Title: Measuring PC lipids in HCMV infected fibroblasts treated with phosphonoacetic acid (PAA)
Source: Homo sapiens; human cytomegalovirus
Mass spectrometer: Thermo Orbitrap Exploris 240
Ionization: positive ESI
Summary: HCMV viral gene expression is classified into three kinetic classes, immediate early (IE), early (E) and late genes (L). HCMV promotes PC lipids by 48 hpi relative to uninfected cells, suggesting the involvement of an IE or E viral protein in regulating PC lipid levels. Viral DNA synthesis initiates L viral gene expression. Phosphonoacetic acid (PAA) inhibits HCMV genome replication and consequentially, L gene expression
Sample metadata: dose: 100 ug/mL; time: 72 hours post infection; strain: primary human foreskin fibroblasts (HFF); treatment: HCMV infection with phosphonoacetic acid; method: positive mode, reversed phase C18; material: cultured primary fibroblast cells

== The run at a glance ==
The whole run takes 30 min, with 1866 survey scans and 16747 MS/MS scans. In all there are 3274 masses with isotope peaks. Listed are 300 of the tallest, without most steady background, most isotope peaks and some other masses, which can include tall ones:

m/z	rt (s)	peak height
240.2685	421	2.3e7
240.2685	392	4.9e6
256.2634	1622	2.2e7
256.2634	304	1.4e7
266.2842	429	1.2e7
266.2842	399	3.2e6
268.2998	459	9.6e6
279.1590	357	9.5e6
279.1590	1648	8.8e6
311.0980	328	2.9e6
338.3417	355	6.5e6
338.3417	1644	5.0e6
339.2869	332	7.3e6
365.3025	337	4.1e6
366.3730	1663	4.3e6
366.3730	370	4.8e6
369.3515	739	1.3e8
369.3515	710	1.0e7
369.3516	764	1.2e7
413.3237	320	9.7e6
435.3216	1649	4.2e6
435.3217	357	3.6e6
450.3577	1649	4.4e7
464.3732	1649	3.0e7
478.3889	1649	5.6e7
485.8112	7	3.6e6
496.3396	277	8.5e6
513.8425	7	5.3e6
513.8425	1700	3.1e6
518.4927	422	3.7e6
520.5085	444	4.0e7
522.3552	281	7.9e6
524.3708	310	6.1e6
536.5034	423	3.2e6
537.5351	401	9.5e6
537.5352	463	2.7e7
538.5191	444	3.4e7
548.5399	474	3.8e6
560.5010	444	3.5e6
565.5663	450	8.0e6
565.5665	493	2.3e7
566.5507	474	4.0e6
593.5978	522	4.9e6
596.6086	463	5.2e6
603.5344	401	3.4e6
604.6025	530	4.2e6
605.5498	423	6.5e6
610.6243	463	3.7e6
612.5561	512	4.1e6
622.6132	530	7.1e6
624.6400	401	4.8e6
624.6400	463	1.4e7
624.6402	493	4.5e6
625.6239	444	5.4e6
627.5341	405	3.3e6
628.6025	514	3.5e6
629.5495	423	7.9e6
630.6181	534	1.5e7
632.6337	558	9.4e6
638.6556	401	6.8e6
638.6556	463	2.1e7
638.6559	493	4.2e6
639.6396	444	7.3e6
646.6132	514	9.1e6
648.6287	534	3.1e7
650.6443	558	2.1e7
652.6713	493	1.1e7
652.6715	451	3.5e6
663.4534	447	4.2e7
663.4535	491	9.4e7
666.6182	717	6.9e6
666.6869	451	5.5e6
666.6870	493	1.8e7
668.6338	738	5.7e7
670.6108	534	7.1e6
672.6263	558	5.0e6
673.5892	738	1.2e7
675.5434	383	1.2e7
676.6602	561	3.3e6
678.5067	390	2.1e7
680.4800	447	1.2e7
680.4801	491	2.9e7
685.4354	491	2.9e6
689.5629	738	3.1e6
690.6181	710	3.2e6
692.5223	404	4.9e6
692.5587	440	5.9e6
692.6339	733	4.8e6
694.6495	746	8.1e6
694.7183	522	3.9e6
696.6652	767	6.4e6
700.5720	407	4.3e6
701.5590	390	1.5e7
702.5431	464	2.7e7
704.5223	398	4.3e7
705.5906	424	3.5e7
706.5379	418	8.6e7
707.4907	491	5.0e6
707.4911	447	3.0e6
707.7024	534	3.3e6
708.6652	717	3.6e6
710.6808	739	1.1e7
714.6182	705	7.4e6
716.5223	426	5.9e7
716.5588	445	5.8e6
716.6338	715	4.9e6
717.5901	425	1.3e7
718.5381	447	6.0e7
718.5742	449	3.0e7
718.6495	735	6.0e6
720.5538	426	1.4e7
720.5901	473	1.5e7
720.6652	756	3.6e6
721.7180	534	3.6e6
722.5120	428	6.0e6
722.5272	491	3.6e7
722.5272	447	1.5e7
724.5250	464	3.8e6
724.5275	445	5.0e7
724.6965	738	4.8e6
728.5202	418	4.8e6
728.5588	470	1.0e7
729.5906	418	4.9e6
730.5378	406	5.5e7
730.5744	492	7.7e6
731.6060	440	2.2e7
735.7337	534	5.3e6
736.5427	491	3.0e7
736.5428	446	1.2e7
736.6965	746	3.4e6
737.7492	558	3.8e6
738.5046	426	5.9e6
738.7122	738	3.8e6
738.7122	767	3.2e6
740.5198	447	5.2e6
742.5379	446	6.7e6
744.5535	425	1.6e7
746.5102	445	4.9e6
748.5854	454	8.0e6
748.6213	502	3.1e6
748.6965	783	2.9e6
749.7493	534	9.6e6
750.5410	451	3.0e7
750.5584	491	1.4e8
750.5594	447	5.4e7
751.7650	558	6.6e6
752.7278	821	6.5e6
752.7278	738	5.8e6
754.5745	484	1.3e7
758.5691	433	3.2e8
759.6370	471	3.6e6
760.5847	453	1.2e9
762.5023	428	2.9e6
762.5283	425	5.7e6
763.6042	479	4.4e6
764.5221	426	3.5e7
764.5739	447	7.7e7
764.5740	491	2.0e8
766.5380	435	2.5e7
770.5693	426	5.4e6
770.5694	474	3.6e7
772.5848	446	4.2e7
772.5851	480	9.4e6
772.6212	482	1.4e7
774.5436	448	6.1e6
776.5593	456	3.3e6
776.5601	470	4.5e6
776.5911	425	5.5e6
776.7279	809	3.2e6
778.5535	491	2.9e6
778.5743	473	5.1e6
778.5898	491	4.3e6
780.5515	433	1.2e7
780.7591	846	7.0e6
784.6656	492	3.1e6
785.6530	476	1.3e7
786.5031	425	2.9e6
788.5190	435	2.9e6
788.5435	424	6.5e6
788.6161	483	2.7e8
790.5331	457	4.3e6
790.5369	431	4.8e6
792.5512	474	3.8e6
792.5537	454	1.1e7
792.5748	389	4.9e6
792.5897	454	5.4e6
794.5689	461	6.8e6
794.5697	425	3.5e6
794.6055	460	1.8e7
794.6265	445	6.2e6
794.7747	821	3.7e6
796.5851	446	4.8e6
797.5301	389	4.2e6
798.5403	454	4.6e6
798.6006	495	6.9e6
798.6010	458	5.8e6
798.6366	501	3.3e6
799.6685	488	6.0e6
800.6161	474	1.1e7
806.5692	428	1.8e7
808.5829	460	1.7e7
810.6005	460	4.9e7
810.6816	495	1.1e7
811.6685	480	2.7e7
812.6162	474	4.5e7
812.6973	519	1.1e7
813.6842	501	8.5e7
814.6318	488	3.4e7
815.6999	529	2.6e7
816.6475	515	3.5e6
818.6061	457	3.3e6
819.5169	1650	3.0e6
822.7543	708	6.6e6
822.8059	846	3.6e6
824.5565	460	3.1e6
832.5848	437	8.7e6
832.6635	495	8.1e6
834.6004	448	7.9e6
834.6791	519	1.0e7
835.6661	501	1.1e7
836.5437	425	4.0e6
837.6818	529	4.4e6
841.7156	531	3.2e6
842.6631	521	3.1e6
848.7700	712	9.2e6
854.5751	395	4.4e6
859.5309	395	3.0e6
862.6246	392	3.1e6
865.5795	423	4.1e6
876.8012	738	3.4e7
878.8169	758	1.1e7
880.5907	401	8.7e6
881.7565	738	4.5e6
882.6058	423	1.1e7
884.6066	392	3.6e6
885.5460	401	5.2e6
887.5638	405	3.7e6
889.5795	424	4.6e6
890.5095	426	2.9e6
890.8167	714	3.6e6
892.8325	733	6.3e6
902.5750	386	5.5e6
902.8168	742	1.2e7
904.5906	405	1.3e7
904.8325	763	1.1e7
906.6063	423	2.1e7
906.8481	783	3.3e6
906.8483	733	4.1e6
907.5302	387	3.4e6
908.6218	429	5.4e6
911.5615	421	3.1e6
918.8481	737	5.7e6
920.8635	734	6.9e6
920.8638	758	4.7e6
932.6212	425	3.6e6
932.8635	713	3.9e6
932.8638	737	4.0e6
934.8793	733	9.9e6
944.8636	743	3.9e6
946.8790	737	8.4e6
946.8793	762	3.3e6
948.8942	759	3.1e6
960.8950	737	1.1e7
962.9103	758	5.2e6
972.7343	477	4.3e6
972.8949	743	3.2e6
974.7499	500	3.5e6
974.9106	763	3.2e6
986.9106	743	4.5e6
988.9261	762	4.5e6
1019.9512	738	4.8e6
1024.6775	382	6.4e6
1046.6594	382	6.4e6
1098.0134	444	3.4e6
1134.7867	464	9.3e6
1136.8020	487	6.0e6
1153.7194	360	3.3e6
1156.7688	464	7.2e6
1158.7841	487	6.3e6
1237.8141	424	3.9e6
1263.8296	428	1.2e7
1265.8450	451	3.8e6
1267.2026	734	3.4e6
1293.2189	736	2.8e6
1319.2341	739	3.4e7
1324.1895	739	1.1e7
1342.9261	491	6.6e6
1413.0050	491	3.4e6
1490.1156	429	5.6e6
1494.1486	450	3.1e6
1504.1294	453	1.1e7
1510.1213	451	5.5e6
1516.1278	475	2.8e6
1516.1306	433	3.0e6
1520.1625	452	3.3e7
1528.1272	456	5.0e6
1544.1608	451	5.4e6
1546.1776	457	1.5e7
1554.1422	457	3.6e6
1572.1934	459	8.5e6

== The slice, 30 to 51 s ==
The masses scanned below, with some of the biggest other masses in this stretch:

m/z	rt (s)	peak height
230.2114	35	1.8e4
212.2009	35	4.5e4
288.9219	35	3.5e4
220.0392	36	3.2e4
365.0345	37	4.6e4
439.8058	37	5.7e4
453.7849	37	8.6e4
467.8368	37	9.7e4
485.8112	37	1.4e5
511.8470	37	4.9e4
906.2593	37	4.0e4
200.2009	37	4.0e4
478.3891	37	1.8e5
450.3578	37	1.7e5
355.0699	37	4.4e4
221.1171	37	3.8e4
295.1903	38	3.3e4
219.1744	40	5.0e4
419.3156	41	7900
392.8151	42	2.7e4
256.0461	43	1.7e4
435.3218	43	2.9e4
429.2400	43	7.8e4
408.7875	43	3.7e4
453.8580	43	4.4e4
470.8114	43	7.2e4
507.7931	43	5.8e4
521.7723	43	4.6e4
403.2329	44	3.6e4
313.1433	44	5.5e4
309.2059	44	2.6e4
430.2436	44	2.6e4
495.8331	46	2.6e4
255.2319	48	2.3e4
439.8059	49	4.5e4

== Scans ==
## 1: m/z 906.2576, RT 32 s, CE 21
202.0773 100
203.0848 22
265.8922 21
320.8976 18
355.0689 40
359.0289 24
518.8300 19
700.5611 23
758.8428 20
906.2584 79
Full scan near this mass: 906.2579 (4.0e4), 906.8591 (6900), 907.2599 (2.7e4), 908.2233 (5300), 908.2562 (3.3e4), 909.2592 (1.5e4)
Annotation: Reads as siloxane background ion. A better scan would help confirm this.

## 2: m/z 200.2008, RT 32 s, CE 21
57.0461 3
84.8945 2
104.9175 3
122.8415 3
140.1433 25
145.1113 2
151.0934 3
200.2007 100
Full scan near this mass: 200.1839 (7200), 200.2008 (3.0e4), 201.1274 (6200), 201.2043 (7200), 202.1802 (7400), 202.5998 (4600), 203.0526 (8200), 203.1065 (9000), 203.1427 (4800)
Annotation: Likely formula C12H25NO ([M+H]+, ion C12H26NO+).
Annotated peaks:
140.1433 C9H18N+ loss of C3H8O
200.2007 precursor

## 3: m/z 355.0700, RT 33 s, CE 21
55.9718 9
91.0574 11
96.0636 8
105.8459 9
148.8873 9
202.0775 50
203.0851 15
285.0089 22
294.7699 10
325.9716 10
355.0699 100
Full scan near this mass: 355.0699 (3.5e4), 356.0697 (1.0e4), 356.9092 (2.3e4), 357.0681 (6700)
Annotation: Reads as siloxane background ion. A better scan would help confirm this.

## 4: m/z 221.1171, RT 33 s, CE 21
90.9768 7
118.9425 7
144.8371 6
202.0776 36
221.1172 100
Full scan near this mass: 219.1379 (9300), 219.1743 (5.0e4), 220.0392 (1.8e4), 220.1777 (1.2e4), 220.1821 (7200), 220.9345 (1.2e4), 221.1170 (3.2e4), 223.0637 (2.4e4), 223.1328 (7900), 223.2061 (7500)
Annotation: Best ion formula, uncertain: C13H17O3+. May be an in-source fragment.

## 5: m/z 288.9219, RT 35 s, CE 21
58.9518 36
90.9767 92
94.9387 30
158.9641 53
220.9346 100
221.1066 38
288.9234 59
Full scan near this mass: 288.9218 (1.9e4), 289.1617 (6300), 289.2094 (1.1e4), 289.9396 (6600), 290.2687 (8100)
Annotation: Reads as inorganic or metal-containing ion.

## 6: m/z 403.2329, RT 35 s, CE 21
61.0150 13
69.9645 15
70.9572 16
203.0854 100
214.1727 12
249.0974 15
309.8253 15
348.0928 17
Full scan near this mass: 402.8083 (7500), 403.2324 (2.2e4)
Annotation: Ranked ion formulas (unconfirmed): C20H35O8+ 0.16.

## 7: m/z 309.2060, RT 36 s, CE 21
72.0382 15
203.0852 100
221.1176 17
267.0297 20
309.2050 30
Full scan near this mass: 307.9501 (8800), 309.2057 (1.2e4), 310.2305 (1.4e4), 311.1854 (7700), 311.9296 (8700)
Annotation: Best ion formula, uncertain: C18H29O4+. Some main peaks are unassigned, so the spectrum may be mixed.

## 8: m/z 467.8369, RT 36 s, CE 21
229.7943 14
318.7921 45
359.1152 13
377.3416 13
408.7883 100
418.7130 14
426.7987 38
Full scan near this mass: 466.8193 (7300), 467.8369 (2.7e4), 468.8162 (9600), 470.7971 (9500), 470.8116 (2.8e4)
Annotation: Reads as inorganic or metal-containing ion.

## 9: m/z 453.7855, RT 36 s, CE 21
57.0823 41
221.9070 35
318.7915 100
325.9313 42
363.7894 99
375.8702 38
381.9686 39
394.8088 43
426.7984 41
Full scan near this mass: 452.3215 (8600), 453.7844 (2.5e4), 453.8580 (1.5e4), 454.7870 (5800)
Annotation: Reads as inorganic or metal-containing ion.

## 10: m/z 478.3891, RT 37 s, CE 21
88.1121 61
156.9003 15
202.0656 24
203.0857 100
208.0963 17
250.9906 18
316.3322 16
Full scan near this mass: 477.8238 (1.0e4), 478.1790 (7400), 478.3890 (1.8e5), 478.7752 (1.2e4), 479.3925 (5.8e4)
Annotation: Best ion formula, uncertain: C29H52NO4+.

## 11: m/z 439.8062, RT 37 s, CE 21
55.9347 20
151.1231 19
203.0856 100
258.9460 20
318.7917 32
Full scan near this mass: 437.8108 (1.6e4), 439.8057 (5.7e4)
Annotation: Reads as inorganic or metal-containing ion. A better scan would help confirm this.

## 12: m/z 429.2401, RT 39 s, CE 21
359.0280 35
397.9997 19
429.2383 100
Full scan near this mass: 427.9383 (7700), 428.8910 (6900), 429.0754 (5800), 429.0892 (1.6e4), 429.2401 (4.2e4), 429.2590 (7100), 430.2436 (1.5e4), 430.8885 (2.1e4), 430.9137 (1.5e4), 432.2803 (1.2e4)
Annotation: Reads as siloxane background ion. A better scan would help confirm this.

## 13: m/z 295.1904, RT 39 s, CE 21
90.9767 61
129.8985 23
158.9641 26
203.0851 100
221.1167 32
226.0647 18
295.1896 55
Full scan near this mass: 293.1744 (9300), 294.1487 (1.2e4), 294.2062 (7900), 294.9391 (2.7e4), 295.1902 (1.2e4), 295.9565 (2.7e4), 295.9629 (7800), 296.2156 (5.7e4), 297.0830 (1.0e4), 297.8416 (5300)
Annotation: Best ion formula, uncertain: C17H27O4+. This ion alone may not settle the call. Some main peaks are unassigned, so the spectrum may be mixed. The spectrum may be mixed.

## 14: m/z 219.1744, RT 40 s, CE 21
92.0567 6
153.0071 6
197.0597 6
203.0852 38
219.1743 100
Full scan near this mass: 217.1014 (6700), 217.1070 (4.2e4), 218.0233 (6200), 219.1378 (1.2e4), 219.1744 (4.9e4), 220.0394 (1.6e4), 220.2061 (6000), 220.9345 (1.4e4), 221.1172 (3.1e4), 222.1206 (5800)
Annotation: The ion is C15H23O+. A better scan would help confirm this.

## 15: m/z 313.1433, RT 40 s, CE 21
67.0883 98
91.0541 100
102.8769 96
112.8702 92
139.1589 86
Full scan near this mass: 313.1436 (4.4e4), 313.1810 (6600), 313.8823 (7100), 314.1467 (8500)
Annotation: The ion is C19H21O4+. Some main peaks are unassigned, so the spectrum may be mixed.

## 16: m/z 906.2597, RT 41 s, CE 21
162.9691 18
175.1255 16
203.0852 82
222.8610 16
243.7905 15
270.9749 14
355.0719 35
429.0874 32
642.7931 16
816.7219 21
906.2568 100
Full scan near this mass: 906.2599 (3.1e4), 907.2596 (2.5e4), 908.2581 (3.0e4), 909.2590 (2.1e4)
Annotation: Reads as siloxane background ion. A better scan would help confirm this.

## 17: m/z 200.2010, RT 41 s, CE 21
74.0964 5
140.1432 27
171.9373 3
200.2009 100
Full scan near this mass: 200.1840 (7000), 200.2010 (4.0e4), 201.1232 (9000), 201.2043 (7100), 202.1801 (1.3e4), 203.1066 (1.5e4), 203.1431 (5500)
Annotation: The ion is C12H26NO+.
Annotated peaks:
74.0964 C4H12N+
140.1432 C9H18N+ loss of C3H8O
200.2009 precursor

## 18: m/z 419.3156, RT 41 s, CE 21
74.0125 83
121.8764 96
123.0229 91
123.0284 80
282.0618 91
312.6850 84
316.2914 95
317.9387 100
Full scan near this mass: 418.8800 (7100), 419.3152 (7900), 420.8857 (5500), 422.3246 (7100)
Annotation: Best ion formula, uncertain: C26H43O4+. A better scan would help confirm this. Some main peaks are unassigned, so the spectrum may be mixed.

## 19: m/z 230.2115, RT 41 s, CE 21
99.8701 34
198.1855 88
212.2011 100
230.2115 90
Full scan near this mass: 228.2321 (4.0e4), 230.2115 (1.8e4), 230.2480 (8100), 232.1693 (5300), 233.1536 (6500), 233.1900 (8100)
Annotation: Likely formula C13H27NO2 ([M+H]+, ion C13H28NO2+).
Annotated peaks:
198.1855 C12H24NO+ loss of CH4O
212.2011 C13H26NO+ loss of H2O
230.2115 precursor

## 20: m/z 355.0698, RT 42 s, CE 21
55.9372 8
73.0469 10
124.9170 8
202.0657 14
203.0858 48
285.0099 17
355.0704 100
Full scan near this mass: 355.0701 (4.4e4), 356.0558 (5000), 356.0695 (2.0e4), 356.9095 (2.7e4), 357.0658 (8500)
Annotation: Reads as siloxane background ion.

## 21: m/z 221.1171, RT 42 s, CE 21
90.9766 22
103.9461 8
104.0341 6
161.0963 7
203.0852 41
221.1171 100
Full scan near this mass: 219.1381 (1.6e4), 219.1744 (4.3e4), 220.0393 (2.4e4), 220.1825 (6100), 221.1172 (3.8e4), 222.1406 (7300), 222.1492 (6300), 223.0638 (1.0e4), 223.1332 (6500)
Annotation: Best ion formula, uncertain: C13H17O3+. A better scan would help confirm this.

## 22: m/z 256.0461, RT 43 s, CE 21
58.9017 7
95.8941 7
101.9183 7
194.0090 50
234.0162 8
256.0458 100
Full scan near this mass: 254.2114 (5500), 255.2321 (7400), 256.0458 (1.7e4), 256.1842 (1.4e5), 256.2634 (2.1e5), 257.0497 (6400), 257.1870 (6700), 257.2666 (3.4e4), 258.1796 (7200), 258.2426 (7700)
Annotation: No annotation. The spectrum may be mixed.

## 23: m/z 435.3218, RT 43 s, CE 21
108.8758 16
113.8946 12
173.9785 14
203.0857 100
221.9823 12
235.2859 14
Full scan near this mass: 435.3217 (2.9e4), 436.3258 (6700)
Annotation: Ranked ion formulas (unconfirmed): C25H43N2O4+ 0.28.

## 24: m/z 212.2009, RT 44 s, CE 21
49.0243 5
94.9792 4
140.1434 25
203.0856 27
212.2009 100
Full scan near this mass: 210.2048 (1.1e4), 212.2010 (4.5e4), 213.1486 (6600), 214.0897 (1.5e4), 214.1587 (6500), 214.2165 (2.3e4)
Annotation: Best ion formula, uncertain: C13H26NO+. A better scan would help confirm this.

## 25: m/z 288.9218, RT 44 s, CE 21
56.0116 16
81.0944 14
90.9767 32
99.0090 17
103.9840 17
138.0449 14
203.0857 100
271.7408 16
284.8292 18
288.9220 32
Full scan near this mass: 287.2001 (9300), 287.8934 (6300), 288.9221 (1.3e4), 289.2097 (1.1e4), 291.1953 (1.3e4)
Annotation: Reads as inorganic or metal-containing ion. A better scan would help confirm this.

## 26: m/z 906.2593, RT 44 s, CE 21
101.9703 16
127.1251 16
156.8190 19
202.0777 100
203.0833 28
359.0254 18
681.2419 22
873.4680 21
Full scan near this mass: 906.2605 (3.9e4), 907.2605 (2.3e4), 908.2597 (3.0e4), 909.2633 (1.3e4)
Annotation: Reads as siloxane background ion. A better scan would help confirm this.

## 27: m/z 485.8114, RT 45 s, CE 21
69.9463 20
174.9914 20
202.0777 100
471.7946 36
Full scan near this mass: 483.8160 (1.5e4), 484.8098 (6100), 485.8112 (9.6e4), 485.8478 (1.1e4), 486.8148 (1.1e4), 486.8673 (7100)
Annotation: Reads as inorganic or metal-containing ion. A better scan would help confirm this.

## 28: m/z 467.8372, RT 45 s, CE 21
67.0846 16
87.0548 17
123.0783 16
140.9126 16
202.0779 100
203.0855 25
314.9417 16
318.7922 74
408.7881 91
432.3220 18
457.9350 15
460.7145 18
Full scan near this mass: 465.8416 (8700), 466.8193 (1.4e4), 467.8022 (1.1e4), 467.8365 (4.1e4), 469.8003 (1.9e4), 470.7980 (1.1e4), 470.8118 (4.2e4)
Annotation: Reads as inorganic or metal-containing ion.

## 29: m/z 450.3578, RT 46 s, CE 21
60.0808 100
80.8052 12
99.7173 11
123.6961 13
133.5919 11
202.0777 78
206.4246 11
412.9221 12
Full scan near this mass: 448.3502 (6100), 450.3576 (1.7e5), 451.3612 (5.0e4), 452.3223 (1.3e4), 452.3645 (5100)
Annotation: Best ion formula, uncertain: C27H48NO4+.

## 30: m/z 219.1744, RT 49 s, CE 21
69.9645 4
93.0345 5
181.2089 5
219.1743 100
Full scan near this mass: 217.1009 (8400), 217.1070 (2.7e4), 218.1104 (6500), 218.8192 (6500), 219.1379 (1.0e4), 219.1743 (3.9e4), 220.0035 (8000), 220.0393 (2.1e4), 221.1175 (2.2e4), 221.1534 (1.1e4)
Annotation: Best ion formula, uncertain: C15H23O+. A better scan would help confirm this.

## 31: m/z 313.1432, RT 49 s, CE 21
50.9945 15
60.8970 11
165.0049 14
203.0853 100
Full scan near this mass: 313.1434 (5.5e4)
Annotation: Best ion formula, uncertain: C19H21O4+.
Annotated peaks:
203.0853 C16H11+

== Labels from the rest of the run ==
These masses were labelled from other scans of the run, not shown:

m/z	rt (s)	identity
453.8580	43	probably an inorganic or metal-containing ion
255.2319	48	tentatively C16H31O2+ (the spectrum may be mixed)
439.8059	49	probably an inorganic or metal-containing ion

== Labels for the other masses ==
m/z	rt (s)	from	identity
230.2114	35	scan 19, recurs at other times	probably C13H27NO2 [M+H]+ (perhaps background, or a peak's tail)
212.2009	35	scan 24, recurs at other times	tentatively C13H26NO+ (perhaps background, or a peak's tail)
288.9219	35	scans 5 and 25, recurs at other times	probably an inorganic or metal-containing ion (perhaps background, or a peak's tail)
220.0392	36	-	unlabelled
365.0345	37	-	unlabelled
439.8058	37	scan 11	probably an inorganic or metal-containing ion
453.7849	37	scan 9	probably an inorganic or metal-containing ion
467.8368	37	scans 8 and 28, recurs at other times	probably an inorganic or metal-containing ion (perhaps background, or a peak's tail)
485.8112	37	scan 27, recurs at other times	probably an inorganic or metal-containing ion (perhaps background, or a peak's tail)
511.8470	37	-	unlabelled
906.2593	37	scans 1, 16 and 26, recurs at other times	probably a siloxane background ion (perhaps background, or a peak's tail)
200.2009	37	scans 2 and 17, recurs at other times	probably C12H25NO [M+H]+ (perhaps background, or a peak's tail)
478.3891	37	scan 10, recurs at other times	tentatively C29H52NO4+ (perhaps background, or a peak's tail)
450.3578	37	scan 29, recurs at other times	tentatively C27H48NO4+ (perhaps background, or a peak's tail)
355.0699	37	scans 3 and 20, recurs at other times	probably a siloxane background ion (perhaps background, or a peak's tail)
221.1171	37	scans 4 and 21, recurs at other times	tentatively C13H17O3+ (perhaps background, or a peak's tail)
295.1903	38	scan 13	tentatively C17H27O4+ (the spectrum may be mixed)
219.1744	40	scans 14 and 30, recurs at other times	probably C15H23O+ (perhaps background, or a peak's tail)
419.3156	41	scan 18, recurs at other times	tentatively C26H43O4+ (the spectrum may be mixed) (perhaps background, or a peak's tail)
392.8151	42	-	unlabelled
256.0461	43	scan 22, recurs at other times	unlabelled (perhaps background, or a peak's tail)
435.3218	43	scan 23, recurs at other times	unlabelled (perhaps background, or a peak's tail)
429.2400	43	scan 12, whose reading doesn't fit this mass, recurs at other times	unlabelled (perhaps background, or a peak's tail)
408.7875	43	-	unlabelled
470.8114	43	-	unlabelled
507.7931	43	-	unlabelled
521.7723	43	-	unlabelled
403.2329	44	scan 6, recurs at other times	unlabelled (perhaps background, or a peak's tail)
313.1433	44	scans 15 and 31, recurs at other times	probably C19H21O4+ (the spectrum may be mixed) (perhaps background, or a peak's tail)
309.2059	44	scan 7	tentatively C18H29O4+ (the spectrum may be mixed)
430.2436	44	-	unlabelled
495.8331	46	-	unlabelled